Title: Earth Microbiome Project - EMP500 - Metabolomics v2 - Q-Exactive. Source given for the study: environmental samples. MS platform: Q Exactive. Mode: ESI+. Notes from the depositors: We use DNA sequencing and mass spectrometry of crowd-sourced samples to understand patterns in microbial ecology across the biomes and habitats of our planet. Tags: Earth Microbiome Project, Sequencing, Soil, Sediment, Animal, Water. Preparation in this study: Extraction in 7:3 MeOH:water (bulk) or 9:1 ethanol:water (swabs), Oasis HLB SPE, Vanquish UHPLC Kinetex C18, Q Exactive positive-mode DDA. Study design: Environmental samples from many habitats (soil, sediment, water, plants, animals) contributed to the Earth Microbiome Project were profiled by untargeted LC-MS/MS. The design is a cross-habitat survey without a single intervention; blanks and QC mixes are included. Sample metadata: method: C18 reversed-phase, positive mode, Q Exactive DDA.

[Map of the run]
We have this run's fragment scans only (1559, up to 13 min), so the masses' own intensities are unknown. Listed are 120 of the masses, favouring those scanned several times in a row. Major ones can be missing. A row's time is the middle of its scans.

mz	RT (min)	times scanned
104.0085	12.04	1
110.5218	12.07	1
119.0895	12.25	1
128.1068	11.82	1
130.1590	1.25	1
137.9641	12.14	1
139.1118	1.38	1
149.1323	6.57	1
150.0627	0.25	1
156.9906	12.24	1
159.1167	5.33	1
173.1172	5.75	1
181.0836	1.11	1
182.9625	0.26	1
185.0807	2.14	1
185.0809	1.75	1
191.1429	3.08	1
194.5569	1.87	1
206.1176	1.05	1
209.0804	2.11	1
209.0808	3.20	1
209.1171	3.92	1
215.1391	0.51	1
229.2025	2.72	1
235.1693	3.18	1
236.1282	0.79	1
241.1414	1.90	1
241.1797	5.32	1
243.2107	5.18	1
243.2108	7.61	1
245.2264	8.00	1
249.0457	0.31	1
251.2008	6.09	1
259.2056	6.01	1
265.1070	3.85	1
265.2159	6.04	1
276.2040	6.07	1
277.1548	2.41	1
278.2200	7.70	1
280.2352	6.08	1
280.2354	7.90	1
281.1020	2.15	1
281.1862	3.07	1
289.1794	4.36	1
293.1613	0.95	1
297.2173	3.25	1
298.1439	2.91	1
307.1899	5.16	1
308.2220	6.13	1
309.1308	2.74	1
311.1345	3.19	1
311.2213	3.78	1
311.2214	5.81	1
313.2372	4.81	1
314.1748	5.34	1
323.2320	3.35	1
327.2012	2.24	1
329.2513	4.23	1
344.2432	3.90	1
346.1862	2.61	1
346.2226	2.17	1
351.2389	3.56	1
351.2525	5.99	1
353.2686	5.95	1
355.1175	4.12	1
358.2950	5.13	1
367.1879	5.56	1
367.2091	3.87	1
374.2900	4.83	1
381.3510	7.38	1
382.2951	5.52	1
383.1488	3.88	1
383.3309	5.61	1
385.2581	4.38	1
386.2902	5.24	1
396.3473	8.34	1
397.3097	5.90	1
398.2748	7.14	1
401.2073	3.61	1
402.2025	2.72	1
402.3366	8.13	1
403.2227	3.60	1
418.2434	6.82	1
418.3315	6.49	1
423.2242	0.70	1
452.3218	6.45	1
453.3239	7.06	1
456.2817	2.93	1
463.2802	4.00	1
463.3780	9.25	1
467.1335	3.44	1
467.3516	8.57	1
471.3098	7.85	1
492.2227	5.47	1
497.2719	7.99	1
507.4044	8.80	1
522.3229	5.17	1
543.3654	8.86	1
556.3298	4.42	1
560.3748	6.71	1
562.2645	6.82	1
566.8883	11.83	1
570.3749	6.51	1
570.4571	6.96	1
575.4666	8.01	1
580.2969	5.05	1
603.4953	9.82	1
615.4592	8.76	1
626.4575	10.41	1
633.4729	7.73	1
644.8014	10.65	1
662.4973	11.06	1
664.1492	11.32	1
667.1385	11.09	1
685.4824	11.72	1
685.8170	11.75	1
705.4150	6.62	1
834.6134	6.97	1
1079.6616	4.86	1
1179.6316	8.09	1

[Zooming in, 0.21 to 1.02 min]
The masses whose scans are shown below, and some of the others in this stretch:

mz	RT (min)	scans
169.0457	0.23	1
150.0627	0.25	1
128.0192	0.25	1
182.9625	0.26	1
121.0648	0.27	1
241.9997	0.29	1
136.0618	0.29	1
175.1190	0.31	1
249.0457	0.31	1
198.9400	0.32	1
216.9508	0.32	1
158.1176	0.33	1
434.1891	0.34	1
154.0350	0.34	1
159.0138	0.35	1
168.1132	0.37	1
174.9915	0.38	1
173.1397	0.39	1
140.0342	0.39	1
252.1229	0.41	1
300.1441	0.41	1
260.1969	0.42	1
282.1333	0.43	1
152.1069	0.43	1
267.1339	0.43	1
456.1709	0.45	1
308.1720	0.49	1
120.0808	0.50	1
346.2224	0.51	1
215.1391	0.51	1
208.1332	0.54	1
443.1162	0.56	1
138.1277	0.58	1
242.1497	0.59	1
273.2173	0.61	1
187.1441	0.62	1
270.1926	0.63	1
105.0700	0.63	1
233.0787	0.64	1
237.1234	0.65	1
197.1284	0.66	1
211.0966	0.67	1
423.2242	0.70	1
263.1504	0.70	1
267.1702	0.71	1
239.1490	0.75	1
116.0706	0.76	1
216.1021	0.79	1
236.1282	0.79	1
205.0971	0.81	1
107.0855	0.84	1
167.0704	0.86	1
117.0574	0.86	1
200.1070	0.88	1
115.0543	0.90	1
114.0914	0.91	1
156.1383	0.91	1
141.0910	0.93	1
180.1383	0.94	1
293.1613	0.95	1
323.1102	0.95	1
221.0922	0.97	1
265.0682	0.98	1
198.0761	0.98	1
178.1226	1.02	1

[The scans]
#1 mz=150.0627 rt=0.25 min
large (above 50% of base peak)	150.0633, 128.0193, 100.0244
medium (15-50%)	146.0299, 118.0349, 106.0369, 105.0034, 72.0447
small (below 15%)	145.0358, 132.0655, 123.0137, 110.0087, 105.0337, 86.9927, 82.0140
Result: Fragments with one fitting formula: 72.0447 C3H6NO+.

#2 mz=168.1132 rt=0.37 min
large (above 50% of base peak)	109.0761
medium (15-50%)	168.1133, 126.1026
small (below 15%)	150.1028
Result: Likely formula C8H13N3O ([M+H]+, ion C8H14N3O+).
Peak assignments:
  168.1133: C8H14N3O+ precursor
  150.1028: C8H12N3+ loss of H2O
  126.1026: C6H12N3+ loss of C2H2O
  109.0761: C6H9N2+ loss of C2H5NO
Chance of each structure for C8H13N3O [M+H]+:
  N-[2-(1-methylimidazol-4-yl)ethyl]acetamide, CC(=O)NCCc1cn(C)cn1 0.17
  CC(=O)N(C)CCc1c[nH]cn1 (in silico) 0.12
  N-[2-(2-methyl-1H-imidazol-5-yl)ethyl]acetamide, CC(=O)NCCc1cnc(C)[nH]1 0.09
  something else 0.62

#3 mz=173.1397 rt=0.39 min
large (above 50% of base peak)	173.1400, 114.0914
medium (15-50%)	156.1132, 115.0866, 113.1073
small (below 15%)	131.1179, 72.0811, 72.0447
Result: Tentative: Acetylagmatine (C7H16N4O, [M+H]+), N(CCCCNC(C)=O)=C(N)N, or a close isomer.
Peak assignments:
  173.1400: C7H17N4O+ precursor
  156.1132: C7H14N3O+ loss of NH3
  131.1179: C6H15N2O+ loss of CH2N2
  115.0866: C5H11N2O+ loss of C2H6N2
  114.0914: C6H12NO+ loss of CH5N3
  113.1073: C6H13N2+ loss of CH4N2O

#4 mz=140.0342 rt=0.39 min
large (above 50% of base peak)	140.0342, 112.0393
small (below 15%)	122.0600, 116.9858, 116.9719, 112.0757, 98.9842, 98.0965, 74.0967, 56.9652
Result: Likely formula C6H5NO3 ([M+H]+, ion C6H6NO3+).
Peak assignments:
  140.0342: C6H6NO3+ precursor
  112.0393: C5H6NO2+ loss of CO
Chance of each structure for C6H5NO3 [M+H]+:
  2-oxo-1H-pyridine-3-carboxylic acid, O=C(O)c1ccc[nH]c1=O 0.08
  3-hydroxypicolinic acid, O=C(O)c1ncccc1O 0.05
  5-Hydroxypicolinic acid, O=C(O)c1ccc(O)cn1 0.04
  Basidalin, NC1=CC(=O)OC1=CC=O 0.03
  something else 0.80

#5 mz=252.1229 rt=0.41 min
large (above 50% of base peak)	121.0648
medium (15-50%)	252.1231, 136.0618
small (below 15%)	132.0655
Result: The ion is C13H18NO4+.
Peak assignments:
  252.1231: C13H18NO4+ precursor
  132.0655: C5H10NO3+
  121.0648: C8H9O+

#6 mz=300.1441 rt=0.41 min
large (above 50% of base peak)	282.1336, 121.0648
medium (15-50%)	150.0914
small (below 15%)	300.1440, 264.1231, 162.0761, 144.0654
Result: Likely formula C14H21NO6 ([M+H]+, ion C14H22NO6+).
Peak assignments:
  300.1440: C14H22NO6+ precursor
  282.1336: C14H20NO5+ loss of H2O
  264.1231: C14H18NO4+ loss of 2 H2O
  162.0761: C6H12NO4+
  150.0914: C9H12NO+
  144.0654: C6H10NO3+
  121.0648: C8H9O+
Chance of each structure for C14H21NO6 [M+H]+:
  Oc1ccc(CCNCC2(O)OCC(O)C(O)C2O)cc1 (in silico) 0.06
  OCC1OC(O)(CNCCc2ccc(O)cc2)C(O)C1O (in silico) 0.05
  something else 0.89

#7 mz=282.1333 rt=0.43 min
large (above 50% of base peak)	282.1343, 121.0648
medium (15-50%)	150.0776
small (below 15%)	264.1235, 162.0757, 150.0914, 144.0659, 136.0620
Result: Comes out with scan 6, and together they fit one molecule, C14H21NO6, as [M+H]+ there and [M+H-H2O]+ here. That would make the ion C14H20NO5+.
Peak assignments:
  282.1343: C14H20NO5+ precursor
  264.1235: C14H18NO4+ loss of H2O
  162.0757: C6H12NO4+
  150.0914: C9H12NO+
  144.0659: C6H10NO3+
  121.0648: C8H9O+

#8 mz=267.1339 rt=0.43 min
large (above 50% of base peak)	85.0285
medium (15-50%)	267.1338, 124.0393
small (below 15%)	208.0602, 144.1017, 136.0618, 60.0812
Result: The ion is C13H19N2O4+.
Peak assignments:
  267.1338: C13H19N2O4+ precursor
  208.0602: C10H10NO4+ loss of C3H9N
  144.1017: C7H14NO2+
  124.0393: C6H6NO2+
  85.0285: C4H5O2+
  60.0812: C3H10N+

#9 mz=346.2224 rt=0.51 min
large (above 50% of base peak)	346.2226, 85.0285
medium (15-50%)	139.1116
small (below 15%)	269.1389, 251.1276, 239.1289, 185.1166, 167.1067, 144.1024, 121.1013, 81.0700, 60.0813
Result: Level 3: CAR 10:1;O2 | C17H31NO6 | [M+H]+.
Peak assignments:
  346.2226: C17H32NO6+ precursor
  269.1389: C14H21O5+
  251.1276: C14H19O4+
  185.1166: C10H17O3+
  167.1067: C10H15O2+
  144.1024: C7H14NO2+
  139.1116: C9H15O+
  121.1013: C9H13+
  85.0285: C4H5O2+
  81.0700: C6H9+
  60.0813: C3H10N+

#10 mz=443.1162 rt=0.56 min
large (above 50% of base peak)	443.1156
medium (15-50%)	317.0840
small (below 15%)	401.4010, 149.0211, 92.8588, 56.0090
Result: Likely Cc1occc(=O)c1OC1OC(COC2OCC(O)(CO)C2O)C(O)C(O)C1O or a close isomer (C17H24O12, [M+Na]+).
Peak assignments:
  443.1156: C17H24NaO12+ precursor
  317.0840: C11H18NaO9+
  149.0211: C6H6NaO3+
Chance of each structure for C17H24O12 [M+Na]+:
  Cc1occc(=O)c1OC1OC(COC2OCC(O)(CO)C2O)C(O)C(O)C1O 0.35
  Cc1occc(=O)c1OC1OC(COC2OCC(O)C(O)C2O)C(O)C(O)C1O 0.23
  Cc1oc(=O)ccc1OC1OC(COC2OCC(O)(CO)C2O)C(O)C(O)C1O 0.23
  Cc1occc(=O)c1OC1OC(CO)C(O)C(O)C1OC1OCC(O)(CO)C1O 0.05
  something else 0.14

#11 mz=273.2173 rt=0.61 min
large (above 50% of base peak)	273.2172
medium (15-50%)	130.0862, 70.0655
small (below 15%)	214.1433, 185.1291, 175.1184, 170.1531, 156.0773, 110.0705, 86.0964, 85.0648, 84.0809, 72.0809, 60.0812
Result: Best ion formula, uncertain: C14H29N2O3+. Likely class: Carboxylic acids and derivatives.
Peak assignments:
  273.2172: C14H29N2O3+ precursor
  214.1433: C11H20NO3+ loss of C3H9N
  185.1291: C9H17N2O2+ loss of C5H12O
  170.1531: C10H20NO+
  130.0862: C6H12NO2+
  86.0964: C5H12N+
  85.0648: C5H9O+
  84.0809: C5H10N+
  72.0809: C4H10N+
  70.0655: C4H8N+
  60.0812: C3H10N+

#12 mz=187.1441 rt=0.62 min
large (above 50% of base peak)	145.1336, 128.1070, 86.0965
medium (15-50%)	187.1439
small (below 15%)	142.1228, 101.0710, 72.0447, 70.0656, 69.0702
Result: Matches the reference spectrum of N-(5-acetamidopentyl)acetamide. Formula C9H18N2O2, ion [M+H]+, structure CC(=O)NCCCCCNC(C)=O. Isomers are not excluded. Belongs to Organic acids and derivatives / Carboxylic acids and derivatives.
Peak assignments:
  187.1439: C9H19N2O2+ precursor
  145.1336: C7H17N2O+ loss of C2H2O
  128.1070: C7H14NO+ (piece *CCCCCNC(C)=O)
  86.0965: C5H12N+
  72.0447: C3H6NO+
  69.0702: C5H9+

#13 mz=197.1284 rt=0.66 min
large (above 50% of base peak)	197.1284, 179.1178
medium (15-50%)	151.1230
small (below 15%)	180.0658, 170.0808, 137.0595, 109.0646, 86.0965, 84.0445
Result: The ion is C10H17N2O2+. Possibly formed in the source.
Peak assignments:
  197.1284: C10H17N2O2+ precursor
  179.1178: C10H15N2O+ loss of H2O
  151.1230: C9H15N2+ loss of CH2O2
  137.0595: C8H9O2+ loss of C2H8N2
  109.0646: C7H9O+ loss of C3H8N2O
  86.0965: C5H12N+
  84.0445: C4H6NO+

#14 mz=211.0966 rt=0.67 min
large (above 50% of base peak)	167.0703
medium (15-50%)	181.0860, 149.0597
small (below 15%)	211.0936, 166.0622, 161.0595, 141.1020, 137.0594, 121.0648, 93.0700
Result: The ion is C11H15O4+.
Peak assignments:
  181.0860: C10H13O3+ loss of CH2O
  167.0703: C9H11O3+ loss of C2H4O
  161.0595: C10H9O2+
  149.0597: C9H9O2+ loss of C2H6O2
  137.0594: C8H9O2+ loss of C3H6O2
  121.0648: C8H9O+ loss of C3H6O3
  93.0700: C7H9+

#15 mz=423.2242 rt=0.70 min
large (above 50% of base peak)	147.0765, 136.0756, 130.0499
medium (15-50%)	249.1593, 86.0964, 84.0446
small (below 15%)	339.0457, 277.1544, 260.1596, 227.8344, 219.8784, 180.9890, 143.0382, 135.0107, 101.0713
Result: Tentatively Tyr-Leu-Gln, CC(C)CC(NC(=O)C(N)Cc1ccc(O)cc1)C(=O)NC(CCC(N)=O)C(=O)O or a related isomer (C20H30N4O6, [M+H]+). Likely class: Polypeptides.
Peak assignments:
  277.1544: C15H21N2O3+
  260.1596: C11H22N3O4+
  249.1593: C14H21N2O2+
  147.0765: C5H11N2O3+
  136.0756: C8H10NO+
  130.0499: C5H8NO3+
  101.0713: C4H9N2O+
  86.0964: C5H12N+
  84.0446: C4H6NO+
Chance of each structure for C20H30N4O6 [M+H]+:
  Tyr-Leu-Gln, CC(C)CC(NC(=O)C(N)Cc1ccc(O)cc1)C(=O)NC(CCC(N)=O)C(=O)O 0.18
  something else 0.82

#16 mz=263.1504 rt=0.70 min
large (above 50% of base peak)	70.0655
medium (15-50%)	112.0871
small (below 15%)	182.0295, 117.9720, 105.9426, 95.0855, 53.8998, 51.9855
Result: Tentative formulas, best first: C13H19N4O2+ 0.61. Under C13H19N4O2+: assigned product ions: 112.0871 C5H10N3+, 95.0855 C7H11+, 70.0655 C4H8N+.

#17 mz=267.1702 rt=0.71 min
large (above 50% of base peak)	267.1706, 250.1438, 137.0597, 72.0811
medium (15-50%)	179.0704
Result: [M+H]+ of C14H22N2O3; best candidate, uncertain: COc1cc(CCC(=O)NCCCCN)ccc1O. Likely class: Phenols.
Peak assignments:
  267.1706: C14H23N2O3+ precursor
  250.1438: C14H20NO3+ loss of NH3
  179.0704: C10H11O3+ loss of C4H12N2
  137.0597: C8H9O2+
  72.0811: C4H10N+
Chance of each structure for C14H22N2O3 [M+H]+:
  COc1cc(CCC(=O)NCCCCN)ccc1O 0.69
  something else 0.31

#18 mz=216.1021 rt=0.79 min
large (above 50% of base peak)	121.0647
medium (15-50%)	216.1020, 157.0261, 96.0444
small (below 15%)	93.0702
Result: Likely formula C13H13NO2 ([M+H]+, ion C13H14NO2+).
Peak assignments:
  216.1020: C13H14NO2+ precursor
  121.0647: C8H9O+ loss of C5H5NO
  96.0444: C5H6NO+
  93.0702: C7H9+

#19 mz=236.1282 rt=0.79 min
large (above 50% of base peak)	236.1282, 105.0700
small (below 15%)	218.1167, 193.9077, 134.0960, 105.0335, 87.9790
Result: The ion is C13H18NO3+.
Peak assignments:
  236.1282: C13H18NO3+ precursor
  218.1167: C13H16NO2+ loss of H2O
  134.0960: C9H12N+
  105.0700: C8H9+
  105.0335: C7H5O+

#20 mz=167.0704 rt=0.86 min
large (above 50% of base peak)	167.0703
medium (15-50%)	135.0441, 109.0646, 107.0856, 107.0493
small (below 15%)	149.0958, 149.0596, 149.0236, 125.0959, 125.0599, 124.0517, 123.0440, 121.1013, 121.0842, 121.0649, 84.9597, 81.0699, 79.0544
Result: The ion is C9H11O3+.
Peak assignments:
  167.0703: C9H11O3+ precursor
  149.0596: C9H9O2+ loss of H2O
  135.0441: C8H7O2+ loss of CH4O
  125.0599: C7H9O2+ loss of C2H2O
  124.0517: C7H8O2+•
  123.0440: C7H7O2+ loss of C2H4O
  121.0649: C8H9O+ loss of CH2O2
  109.0646: C7H9O+ loss of C2H2O2
  107.0493: C7H7O+ loss of C2H4O2
  81.0699: C6H9+ loss of C3H2O3
  79.0544: C6H7+ loss of C3H4O3

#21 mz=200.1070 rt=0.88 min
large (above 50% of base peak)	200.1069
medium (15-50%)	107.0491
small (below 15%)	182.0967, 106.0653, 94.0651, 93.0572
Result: Likely formula C13H13NO ([M+H]+, ion C13H14NO+).
Peak assignments:
  200.1069: C13H14NO+ precursor
  182.0967: C13H12N+ loss of H2O
  107.0491: C7H7O+ loss of C6H7N
  106.0653: C7H8N+ loss of C6H6O
  94.0651: C6H8N+
  93.0572: C6H7N+•

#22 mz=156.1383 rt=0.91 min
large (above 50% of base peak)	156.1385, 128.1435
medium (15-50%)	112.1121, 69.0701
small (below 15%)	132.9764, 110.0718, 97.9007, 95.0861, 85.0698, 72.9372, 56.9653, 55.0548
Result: The ion is C9H18NO+.
Peak assignments:
  156.1385: C9H18NO+ precursor
  128.1435: C8H18N+ loss of CO
  112.1121: C7H14N+ loss of C2H4O
  95.0861: C7H11+ loss of C2H7NO
  69.0701: C5H9+ loss of C4H9NO
  55.0548: C4H7+

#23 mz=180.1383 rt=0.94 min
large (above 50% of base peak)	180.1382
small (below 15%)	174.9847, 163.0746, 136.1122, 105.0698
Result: The ion is C11H18NO+.
Peak assignments:
  180.1382: C11H18NO+ precursor
  136.1122: C9H14N+ loss of C2H4O
  105.0698: C8H9+ loss of C3H9NO

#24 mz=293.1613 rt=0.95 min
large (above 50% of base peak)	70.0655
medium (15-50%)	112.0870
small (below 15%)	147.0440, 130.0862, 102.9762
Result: Fragments with one fitting formula: 130.0862 C6H12NO2+, 112.0870 C5H10N3+, 70.0655 C4H8N+. Often a marker: 70.0655 (proline immonium); isomers are possible. Tentative formulas, best first: C14H21N4O3+ 0.16.

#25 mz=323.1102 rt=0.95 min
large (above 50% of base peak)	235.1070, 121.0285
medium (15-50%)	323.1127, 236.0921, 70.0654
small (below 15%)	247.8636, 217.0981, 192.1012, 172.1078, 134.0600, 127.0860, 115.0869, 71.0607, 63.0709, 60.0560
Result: Fragments with one fitting formula: 172.1078 C7H14N3O2+, 115.0869 C5H11N2O+, 71.0607 C3H7N2+, 70.0654 C4H8N+. Often a marker: 70.0654 (proline immonium); isomers are possible.

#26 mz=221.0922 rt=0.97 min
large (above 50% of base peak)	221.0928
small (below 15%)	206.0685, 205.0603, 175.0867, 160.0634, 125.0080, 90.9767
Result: Likely formula C11H12N2O3 ([M+H]+, ion C11H13N2O3+).
Peak assignments:
  221.0928: C11H13N2O3+ precursor
  206.0685: C10H10N2O3+•
  205.0603: C10H9N2O3+ loss of CH4
  175.0867: C10H11N2O+ loss of CH2O2
  160.0634: C9H8N2O+•
Chance of each structure for C11H12N2O3 [M+H]+:
  5,6-dimethoxy-4-methyl-3H-quinazolin-2-one, COc1ccc2nc(=O)[nH]c(C)c2c1OC 0.40
  something else 0.60

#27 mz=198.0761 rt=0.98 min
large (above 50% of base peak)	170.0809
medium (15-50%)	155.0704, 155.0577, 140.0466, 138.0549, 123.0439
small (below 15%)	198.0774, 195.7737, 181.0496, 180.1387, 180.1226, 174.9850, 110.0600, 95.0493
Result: The ion is C9H12NO4+.
Peak assignments:
  198.0774: C9H12NO4+ precursor
  181.0496: C9H9O4+ loss of NH3
  170.0809: C8H12NO3+ loss of CO
  155.0704: C8H11O3+ loss of HNCO
  155.0577: C7H9NO3+•
  140.0466: C7H8O3+•
  138.0549: C7H8NO2+ loss of C2H4O2
  123.0439: C7H7O2+ loss of C2H5NO2
  110.0600: C6H8NO+ loss of C3H4O3
  95.0493: C6H7O+

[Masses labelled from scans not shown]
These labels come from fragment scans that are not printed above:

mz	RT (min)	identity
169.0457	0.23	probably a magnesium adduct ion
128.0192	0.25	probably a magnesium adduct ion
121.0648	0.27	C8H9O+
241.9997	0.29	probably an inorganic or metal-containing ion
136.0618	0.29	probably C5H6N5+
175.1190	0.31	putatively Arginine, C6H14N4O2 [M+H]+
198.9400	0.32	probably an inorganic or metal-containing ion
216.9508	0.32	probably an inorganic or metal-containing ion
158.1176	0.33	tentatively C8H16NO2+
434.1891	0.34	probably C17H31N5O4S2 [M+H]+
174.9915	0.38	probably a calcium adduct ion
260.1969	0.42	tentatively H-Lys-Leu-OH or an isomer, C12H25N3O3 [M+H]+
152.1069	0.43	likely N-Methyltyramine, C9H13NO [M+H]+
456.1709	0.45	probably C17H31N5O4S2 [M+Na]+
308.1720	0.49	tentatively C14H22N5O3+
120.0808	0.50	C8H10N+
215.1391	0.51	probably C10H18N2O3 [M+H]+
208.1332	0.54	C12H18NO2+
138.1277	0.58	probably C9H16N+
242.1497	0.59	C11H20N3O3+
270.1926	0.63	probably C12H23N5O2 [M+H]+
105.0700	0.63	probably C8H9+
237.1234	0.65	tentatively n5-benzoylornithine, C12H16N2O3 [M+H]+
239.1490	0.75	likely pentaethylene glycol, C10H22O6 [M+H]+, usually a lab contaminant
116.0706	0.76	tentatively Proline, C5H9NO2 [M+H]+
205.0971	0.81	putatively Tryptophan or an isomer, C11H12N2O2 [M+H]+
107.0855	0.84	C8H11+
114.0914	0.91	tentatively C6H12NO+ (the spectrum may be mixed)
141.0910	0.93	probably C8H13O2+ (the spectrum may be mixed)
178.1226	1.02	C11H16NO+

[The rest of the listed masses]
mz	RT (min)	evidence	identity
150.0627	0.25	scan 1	no label
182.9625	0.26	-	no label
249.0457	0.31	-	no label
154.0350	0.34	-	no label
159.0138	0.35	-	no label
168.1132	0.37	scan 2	probably C8H13N3O [M+H]+
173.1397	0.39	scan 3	tentatively Acetylagmatine or an isomer, C7H16N4O [M+H]+
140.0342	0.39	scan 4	probably C6H5NO3 [M+H]+
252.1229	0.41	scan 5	C13H18NO4+
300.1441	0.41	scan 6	probably C14H21NO6 [M+H]+
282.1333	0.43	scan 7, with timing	probably [M+H-H2O]+ of the molecule that gives 300.1441 (C14H21NO6)
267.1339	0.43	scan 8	C13H19N2O4+
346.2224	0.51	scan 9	CAR 10:1;O2, C17H31NO6 [M+H]+
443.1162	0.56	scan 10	likely Cc1occc(=O)c1OC1OC(COC2OCC(O)(CO)C2O)C(O)C(O)C1O or an isomer, C17H24O12 [M+Na]+
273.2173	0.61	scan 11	tentatively C14H29N2O3+
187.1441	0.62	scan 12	putatively N-(5-acetamidopentyl)acetamide, C9H18N2O2 [M+H]+
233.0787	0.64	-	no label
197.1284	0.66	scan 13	C10H17N2O2+
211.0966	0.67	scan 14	C11H15O4+
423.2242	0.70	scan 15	tentatively Tyr-Leu-Gln or an isomer, C20H30N4O6 [M+H]+
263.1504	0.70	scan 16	no label
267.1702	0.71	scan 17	tentatively COc1cc(CCC(=O)NCCCCN)ccc1O, C14H22N2O3 [M+H]+
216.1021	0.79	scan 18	probably C13H13NO2 [M+H]+
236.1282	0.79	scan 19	C13H18NO3+
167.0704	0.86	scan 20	C9H11O3+
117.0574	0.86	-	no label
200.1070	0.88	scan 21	probably C13H13NO [M+H]+
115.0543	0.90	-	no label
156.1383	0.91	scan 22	C9H18NO+
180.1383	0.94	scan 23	C11H18NO+
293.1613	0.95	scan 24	no label
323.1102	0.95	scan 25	no label
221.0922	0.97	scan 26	probably C11H12N2O3 [M+H]+
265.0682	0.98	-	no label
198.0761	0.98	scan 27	C9H12NO4+

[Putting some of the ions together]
- At 0.41 min, 2 masses probably come from one molecule, C14H21NO6: 300.1441 [M+H]+ and 282.1333 [M+H-H2O]+.